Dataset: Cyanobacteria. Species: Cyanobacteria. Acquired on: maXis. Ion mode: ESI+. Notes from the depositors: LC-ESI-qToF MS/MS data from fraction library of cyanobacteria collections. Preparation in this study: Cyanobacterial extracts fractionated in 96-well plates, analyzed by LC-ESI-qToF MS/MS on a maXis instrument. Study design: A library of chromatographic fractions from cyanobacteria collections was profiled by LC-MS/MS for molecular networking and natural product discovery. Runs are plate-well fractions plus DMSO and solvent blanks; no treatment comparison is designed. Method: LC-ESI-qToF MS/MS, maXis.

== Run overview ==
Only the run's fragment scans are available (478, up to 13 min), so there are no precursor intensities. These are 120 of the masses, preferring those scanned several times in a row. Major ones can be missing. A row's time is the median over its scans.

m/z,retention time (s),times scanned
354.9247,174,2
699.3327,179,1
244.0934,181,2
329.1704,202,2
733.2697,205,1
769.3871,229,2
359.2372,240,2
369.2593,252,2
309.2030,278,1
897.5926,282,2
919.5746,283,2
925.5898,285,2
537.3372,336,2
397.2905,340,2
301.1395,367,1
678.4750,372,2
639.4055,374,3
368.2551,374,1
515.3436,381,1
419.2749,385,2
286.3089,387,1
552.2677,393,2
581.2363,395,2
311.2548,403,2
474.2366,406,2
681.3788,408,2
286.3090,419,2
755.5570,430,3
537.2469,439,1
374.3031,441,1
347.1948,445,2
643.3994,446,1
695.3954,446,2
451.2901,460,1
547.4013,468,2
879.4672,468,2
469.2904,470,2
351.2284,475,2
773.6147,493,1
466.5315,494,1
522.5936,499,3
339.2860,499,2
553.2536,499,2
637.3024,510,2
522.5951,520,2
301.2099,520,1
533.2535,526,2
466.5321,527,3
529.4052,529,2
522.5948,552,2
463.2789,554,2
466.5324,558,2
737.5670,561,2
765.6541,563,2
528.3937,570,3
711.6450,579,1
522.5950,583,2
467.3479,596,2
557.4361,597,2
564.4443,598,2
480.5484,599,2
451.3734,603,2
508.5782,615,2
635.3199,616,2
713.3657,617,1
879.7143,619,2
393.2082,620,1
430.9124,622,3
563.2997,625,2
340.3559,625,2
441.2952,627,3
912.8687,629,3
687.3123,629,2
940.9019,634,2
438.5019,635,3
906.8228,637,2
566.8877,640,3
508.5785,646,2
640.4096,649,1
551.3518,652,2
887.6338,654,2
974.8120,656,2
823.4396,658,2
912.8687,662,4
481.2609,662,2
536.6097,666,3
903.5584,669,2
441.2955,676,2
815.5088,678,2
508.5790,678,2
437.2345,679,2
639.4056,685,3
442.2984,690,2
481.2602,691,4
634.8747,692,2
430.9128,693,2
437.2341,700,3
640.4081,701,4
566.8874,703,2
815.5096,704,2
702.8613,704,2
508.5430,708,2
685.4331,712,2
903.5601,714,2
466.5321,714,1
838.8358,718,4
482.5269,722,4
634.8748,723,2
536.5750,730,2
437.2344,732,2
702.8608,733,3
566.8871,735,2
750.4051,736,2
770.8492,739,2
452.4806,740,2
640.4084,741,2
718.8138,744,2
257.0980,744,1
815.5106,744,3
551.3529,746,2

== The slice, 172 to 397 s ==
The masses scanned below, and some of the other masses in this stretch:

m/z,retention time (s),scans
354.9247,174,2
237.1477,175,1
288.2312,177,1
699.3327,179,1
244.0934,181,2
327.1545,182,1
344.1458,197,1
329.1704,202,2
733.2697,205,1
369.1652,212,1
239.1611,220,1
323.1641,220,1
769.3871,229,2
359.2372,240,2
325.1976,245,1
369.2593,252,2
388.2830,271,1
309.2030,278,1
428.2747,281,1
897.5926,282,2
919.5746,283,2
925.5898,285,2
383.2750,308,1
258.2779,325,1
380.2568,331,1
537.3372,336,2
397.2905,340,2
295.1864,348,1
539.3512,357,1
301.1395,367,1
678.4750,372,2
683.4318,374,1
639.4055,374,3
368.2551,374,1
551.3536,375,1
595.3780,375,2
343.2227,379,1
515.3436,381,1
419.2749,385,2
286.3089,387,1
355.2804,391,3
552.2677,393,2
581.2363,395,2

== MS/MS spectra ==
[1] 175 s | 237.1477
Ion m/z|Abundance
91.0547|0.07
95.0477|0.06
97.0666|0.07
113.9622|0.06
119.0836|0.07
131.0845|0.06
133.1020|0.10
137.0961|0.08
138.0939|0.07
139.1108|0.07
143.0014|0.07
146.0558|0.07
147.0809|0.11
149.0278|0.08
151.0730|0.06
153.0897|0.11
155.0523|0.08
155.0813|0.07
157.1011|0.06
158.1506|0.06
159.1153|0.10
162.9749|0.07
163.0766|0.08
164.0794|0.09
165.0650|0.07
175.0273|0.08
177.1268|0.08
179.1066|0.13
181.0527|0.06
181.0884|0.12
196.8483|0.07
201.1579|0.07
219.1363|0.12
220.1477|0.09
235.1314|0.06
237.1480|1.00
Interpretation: Tentative composition C14H21O3+. Confidence 0.84.
Fragment ions:
  m/z 91.0547 C7H7+
  m/z 95.0477 C6H7O+
  m/z 97.0666 C6H9O+
  m/z 119.0836 C9H11+
  m/z 131.0845 C10H11+
  m/z 133.1020 C10H13+
  m/z 137.0961 C9H13O+
  m/z 139.1108 C9H15O+
  m/z 147.0809 C10H11O+
  m/z 153.0897 C9H13O2+
  m/z 157.1011 C12H13+
  m/z 159.1153 C12H15+
  m/z 163.0766 C10H11O2+
  m/z 177.1268 C12H17O+
  m/z 179.1066 C11H15O2+
  m/z 219.1363 C14H19O2+
  m/z 237.1480 precursor

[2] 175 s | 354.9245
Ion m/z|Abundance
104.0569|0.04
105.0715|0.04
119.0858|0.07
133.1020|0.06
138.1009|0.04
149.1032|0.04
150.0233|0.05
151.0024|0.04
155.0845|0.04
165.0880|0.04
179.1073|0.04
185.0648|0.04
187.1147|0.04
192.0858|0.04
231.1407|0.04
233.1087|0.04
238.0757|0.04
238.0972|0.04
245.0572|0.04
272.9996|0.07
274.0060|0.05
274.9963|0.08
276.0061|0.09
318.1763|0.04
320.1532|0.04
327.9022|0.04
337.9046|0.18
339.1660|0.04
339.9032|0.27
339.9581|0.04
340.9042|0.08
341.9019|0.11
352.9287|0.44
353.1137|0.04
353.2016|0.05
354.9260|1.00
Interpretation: Likely inorganic or metal-containing ion. A better scan would help confirm this. Confidence 0.61.

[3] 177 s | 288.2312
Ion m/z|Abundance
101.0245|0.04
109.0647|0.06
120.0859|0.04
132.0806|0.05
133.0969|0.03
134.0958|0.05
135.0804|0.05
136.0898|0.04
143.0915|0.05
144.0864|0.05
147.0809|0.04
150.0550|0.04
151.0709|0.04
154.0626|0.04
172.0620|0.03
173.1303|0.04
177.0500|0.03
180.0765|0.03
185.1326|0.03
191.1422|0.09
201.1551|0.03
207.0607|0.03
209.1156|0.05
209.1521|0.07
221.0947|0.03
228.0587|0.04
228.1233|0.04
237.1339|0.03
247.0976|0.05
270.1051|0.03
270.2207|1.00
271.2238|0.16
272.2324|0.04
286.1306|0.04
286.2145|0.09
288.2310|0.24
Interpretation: Tentative composition C19H30NO+. Confidence 0.60.
Fragment ions:
  m/z 109.0647 C7H9O+
  m/z 132.0806 C9H10N+
  m/z 134.0958 C9H12N+
  m/z 135.0804 C9H11O+
  m/z 173.1303 C13H17+
  m/z 191.1422 C13H19O+
  m/z 270.2207 C19H28N+
  m/z 288.2310 precursor
Ranked candidates for C19H29NO [M+H]+:
  CC12CCC3C4CCC(O)CC4CCC3C1CCC2C#N (0.38)
  none of these (0.62)

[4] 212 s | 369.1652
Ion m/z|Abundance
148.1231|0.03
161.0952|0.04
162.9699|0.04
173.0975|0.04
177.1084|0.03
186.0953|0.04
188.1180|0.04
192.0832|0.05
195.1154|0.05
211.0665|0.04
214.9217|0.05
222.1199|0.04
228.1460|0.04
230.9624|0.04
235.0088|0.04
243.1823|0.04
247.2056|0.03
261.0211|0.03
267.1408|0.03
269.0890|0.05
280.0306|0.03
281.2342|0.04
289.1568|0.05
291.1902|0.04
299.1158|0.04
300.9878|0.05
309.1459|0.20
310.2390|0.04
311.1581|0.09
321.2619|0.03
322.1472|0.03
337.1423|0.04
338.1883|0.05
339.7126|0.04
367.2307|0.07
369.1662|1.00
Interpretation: Tentative composition C20H26NaO5+. This ion alone may not settle the call.

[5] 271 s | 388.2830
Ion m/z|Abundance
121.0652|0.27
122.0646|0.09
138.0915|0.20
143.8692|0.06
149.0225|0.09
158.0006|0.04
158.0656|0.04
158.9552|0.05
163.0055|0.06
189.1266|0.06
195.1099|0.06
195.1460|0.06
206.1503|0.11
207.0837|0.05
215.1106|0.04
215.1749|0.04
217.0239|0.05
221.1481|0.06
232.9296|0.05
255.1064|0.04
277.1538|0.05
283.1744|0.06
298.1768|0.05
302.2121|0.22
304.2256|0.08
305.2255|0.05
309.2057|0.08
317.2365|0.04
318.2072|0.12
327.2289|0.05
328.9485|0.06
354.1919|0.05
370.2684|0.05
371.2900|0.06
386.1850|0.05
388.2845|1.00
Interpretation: Tentative composition C24H38NO3+.

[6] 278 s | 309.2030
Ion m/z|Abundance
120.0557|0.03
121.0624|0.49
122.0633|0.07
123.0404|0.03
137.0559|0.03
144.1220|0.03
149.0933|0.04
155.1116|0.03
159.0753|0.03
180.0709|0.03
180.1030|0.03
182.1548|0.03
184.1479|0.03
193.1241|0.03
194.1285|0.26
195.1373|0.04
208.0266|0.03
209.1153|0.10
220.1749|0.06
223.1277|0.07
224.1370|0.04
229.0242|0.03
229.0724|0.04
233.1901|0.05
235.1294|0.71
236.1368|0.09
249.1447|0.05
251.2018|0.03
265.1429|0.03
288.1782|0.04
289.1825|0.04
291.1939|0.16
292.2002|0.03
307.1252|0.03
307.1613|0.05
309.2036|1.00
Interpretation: Tentative composition C16H30NaO4+. A better scan would help confirm this. Confidence 0.73.
Fragment ions:
  m/z 121.0624 C6H10NaO+
  m/z 123.0404 C5H8NaO2+
  m/z 137.0559 C6H10NaO2+
  m/z 149.0933 C8H14NaO+
  m/z 209.1153 C10H18NaO3+
  m/z 223.1277 C11H20NaO3+
  m/z 235.1294 C12H20NaO3+
  m/z 249.1447 C13H22NaO3+
  m/z 251.2018 C16H27O2+
  m/z 265.1429 C13H22NaO4+
  m/z 291.1939 C16H28NaO3+
  m/z 309.2036 precursor

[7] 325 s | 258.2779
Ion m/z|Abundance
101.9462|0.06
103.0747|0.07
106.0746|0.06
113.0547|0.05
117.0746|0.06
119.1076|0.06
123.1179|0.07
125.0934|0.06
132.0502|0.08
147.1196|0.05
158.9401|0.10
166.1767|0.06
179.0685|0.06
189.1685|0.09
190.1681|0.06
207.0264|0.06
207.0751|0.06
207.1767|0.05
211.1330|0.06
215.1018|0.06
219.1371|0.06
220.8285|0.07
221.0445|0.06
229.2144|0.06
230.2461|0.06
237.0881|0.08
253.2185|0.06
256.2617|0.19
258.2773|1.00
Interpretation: Tentative composition C16H36NO+. A better scan would help confirm this.

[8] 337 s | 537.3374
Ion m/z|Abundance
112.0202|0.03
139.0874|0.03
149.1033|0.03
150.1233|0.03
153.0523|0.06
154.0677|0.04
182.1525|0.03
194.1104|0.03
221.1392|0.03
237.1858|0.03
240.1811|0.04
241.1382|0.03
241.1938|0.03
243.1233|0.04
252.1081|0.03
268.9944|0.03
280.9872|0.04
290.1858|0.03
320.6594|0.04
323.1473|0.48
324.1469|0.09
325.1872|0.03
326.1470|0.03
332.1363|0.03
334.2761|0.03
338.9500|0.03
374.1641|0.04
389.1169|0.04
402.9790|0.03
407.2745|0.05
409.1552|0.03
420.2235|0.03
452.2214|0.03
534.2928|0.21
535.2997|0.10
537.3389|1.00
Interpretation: Tentative composition C28H46N3O7+. The selected precursor is its M+1 isotope peak. Confidence 0.53.

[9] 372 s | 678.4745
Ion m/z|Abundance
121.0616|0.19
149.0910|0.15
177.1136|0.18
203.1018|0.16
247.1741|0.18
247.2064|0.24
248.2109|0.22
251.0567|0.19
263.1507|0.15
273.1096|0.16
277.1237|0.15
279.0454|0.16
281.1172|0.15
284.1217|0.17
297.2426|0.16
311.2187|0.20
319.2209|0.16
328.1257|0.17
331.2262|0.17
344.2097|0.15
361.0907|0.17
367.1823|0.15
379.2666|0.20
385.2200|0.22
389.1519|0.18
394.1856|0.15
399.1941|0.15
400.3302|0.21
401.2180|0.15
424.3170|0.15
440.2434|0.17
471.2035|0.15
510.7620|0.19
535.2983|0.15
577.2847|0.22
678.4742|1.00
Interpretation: Tentative composition C35H68NO11+. A better scan would help confirm this. Confidence 0.67.
Fragment ions:
  m/z 177.1136 C8H17O4+
  m/z 247.2064 C17H27O+
  m/z 251.0567 C12H11O6+
  m/z 263.1507 C12H23O6+
  m/z 273.1096 C16H17O4+
  m/z 277.1237 C19H17O2+
  m/z 281.1172 C18H17O3+
  m/z 297.2426 C18H33O3+
  m/z 311.2187 C18H31O4+
  m/z 328.1257 C11H22NO10+
  m/z 331.2262 C21H31O3+
  m/z 344.2097 C17H30NO6+
  m/z 379.2666 C19H39O7+
  m/z 678.4742 precursor

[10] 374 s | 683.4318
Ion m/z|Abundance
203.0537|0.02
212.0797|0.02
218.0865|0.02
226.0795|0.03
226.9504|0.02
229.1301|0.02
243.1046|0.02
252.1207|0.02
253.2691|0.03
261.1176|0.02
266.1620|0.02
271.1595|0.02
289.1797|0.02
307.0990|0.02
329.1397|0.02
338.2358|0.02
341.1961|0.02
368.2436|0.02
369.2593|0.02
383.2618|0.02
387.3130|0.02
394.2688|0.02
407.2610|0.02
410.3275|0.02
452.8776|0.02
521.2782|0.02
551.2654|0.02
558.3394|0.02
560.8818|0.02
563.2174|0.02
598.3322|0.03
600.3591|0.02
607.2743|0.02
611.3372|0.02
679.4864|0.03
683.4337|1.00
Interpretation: Tentative composition C35H64NaO11+. This ion alone may not settle the call. Confidence 0.71.
Fragment ions:
  m/z 243.1046 C8H19O8+
  m/z 329.1397 C19H21O5+
  m/z 383.2618 C18H39O8+
  m/z 387.3130 C22H43O5+
  m/z 407.2610 C20H39O8+
  m/z 611.3372 C30H52NaO11+
  m/z 683.4337 precursor

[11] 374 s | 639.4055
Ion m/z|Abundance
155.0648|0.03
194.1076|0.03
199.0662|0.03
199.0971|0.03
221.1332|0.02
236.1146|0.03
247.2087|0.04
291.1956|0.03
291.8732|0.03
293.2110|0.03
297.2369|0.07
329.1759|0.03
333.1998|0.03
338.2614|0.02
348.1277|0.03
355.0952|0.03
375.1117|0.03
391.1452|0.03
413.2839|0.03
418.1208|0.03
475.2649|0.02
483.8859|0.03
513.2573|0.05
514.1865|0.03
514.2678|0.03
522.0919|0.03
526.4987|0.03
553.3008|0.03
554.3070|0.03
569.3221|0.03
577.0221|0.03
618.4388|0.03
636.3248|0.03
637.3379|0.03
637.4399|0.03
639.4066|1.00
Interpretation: Tentative composition C33H60NaO10+. This ion alone may not settle the call.

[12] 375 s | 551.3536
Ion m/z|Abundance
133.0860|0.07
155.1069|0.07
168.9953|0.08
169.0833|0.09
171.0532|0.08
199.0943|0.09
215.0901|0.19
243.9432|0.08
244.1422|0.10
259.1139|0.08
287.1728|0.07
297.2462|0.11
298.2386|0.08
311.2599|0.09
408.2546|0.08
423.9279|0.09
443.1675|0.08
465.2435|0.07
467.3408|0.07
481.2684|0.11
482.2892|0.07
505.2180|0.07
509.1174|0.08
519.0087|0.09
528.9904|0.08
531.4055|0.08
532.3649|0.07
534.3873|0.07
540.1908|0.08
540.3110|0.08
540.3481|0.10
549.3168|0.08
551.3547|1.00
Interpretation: Tentative composition C29H52NaO8+. This ion alone may not settle the call.

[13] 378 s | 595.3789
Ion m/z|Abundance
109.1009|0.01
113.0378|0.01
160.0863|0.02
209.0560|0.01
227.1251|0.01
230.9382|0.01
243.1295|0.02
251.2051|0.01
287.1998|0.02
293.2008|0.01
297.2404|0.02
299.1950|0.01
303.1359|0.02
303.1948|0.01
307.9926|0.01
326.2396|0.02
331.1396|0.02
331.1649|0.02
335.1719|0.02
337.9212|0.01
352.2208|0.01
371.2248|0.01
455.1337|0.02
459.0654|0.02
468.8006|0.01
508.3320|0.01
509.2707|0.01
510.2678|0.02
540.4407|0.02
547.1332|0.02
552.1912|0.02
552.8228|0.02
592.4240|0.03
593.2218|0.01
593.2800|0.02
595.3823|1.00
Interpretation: Tentative composition C31H56NaO9+. This ion alone may not settle the call.

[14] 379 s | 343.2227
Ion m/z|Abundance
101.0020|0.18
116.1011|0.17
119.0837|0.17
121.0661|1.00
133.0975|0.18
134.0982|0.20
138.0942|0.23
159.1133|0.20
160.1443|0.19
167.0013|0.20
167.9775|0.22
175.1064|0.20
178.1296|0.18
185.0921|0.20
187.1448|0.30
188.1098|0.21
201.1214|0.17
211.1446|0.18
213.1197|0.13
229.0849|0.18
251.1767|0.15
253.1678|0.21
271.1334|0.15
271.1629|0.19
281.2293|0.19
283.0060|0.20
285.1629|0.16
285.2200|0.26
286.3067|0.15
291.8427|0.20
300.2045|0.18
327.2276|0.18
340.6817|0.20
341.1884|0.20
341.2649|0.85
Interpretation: Tentative composition C20H32NaO3+. This ion alone may not settle the call.

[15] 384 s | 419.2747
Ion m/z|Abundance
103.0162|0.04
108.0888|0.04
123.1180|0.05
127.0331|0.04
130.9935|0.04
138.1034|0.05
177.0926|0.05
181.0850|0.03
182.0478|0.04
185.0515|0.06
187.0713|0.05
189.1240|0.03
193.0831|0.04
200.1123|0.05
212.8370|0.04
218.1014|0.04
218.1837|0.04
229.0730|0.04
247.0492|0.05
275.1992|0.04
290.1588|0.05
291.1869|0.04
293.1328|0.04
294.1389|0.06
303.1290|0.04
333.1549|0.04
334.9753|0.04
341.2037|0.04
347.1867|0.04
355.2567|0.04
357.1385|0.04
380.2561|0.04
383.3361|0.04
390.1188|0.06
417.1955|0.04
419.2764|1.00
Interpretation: Tentative composition C23H40NaO5+. This ion alone may not settle the call.

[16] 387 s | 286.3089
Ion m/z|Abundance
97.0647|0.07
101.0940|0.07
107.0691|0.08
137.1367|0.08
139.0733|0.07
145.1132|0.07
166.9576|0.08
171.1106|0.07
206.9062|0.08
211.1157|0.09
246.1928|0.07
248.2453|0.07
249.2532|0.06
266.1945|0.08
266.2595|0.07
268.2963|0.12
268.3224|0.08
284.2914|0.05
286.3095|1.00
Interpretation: Tentative composition C18H40NO+. A better scan would help confirm this.

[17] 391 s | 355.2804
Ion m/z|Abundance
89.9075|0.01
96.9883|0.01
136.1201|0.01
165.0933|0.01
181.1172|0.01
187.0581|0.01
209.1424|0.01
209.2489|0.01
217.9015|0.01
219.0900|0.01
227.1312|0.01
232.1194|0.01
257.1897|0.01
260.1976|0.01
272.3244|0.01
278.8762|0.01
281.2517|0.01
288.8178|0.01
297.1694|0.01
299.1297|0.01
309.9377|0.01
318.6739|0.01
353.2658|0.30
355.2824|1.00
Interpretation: Tentative composition C19H40NaO4+. This ion alone may not settle the call.

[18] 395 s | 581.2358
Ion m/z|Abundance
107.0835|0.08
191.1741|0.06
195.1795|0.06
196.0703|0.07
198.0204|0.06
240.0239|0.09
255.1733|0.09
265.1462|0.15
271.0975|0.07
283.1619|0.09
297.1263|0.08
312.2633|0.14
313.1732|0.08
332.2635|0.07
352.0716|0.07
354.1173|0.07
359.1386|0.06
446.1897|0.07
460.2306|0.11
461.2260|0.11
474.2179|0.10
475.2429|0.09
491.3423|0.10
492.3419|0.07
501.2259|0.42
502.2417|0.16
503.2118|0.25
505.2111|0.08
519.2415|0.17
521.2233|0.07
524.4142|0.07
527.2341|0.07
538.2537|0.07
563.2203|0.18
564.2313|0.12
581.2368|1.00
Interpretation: Tentative composition C30H38NaO10+. Confidence 0.60.
Fragment ions:
  m/z 265.1462 C15H21O4+
  m/z 271.0975 C16H15O4+
  m/z 461.2260 C27H34NaO5+
  m/z 475.2429 C28H36NaO5+
  m/z 501.2259 C29H34NaO6+
  m/z 503.2118 C30H31O7+
  m/z 505.2111 C26H33O10+
  m/z 563.2203 C30H36NaO9+
  m/z 581.2368 precursor

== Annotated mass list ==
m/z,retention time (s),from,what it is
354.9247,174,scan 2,probably an inorganic or metal-containing ion
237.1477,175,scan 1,tentatively C14H21O3+
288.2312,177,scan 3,tentatively C19H30NO+
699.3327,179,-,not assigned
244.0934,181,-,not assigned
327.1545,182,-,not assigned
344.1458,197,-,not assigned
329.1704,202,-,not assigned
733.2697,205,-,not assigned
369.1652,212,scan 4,tentatively C20H26NaO5+
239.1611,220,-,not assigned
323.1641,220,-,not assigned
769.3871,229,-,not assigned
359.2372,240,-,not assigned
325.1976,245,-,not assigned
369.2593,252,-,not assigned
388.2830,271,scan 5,tentatively C24H38NO3+
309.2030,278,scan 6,tentatively C16H30NaO4+
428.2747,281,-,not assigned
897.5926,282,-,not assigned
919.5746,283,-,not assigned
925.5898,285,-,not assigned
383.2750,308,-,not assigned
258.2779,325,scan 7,tentatively C16H36NO+
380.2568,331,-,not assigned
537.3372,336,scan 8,perhaps an isotope peak of C28H46N3O7+
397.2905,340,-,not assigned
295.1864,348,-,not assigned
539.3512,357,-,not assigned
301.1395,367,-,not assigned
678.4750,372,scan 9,tentatively C35H68NO11+
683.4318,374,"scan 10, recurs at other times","tentatively C35H64NaO11+ (perhaps background, or a peak's tail)"
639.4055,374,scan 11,tentatively C33H60NaO10+
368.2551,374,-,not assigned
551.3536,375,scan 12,tentatively C29H52NaO8+
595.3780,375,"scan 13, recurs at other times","tentatively C31H56NaO9+ (perhaps background, or a peak's tail)"
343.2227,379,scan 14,tentatively C20H32NaO3+
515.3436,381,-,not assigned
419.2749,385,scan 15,tentatively C23H40NaO5+
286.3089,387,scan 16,tentatively C18H40NO+
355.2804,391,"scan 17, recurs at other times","tentatively C19H40NaO4+ (perhaps background, or a peak's tail)"
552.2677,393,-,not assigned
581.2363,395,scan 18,tentatively C30H38NaO10+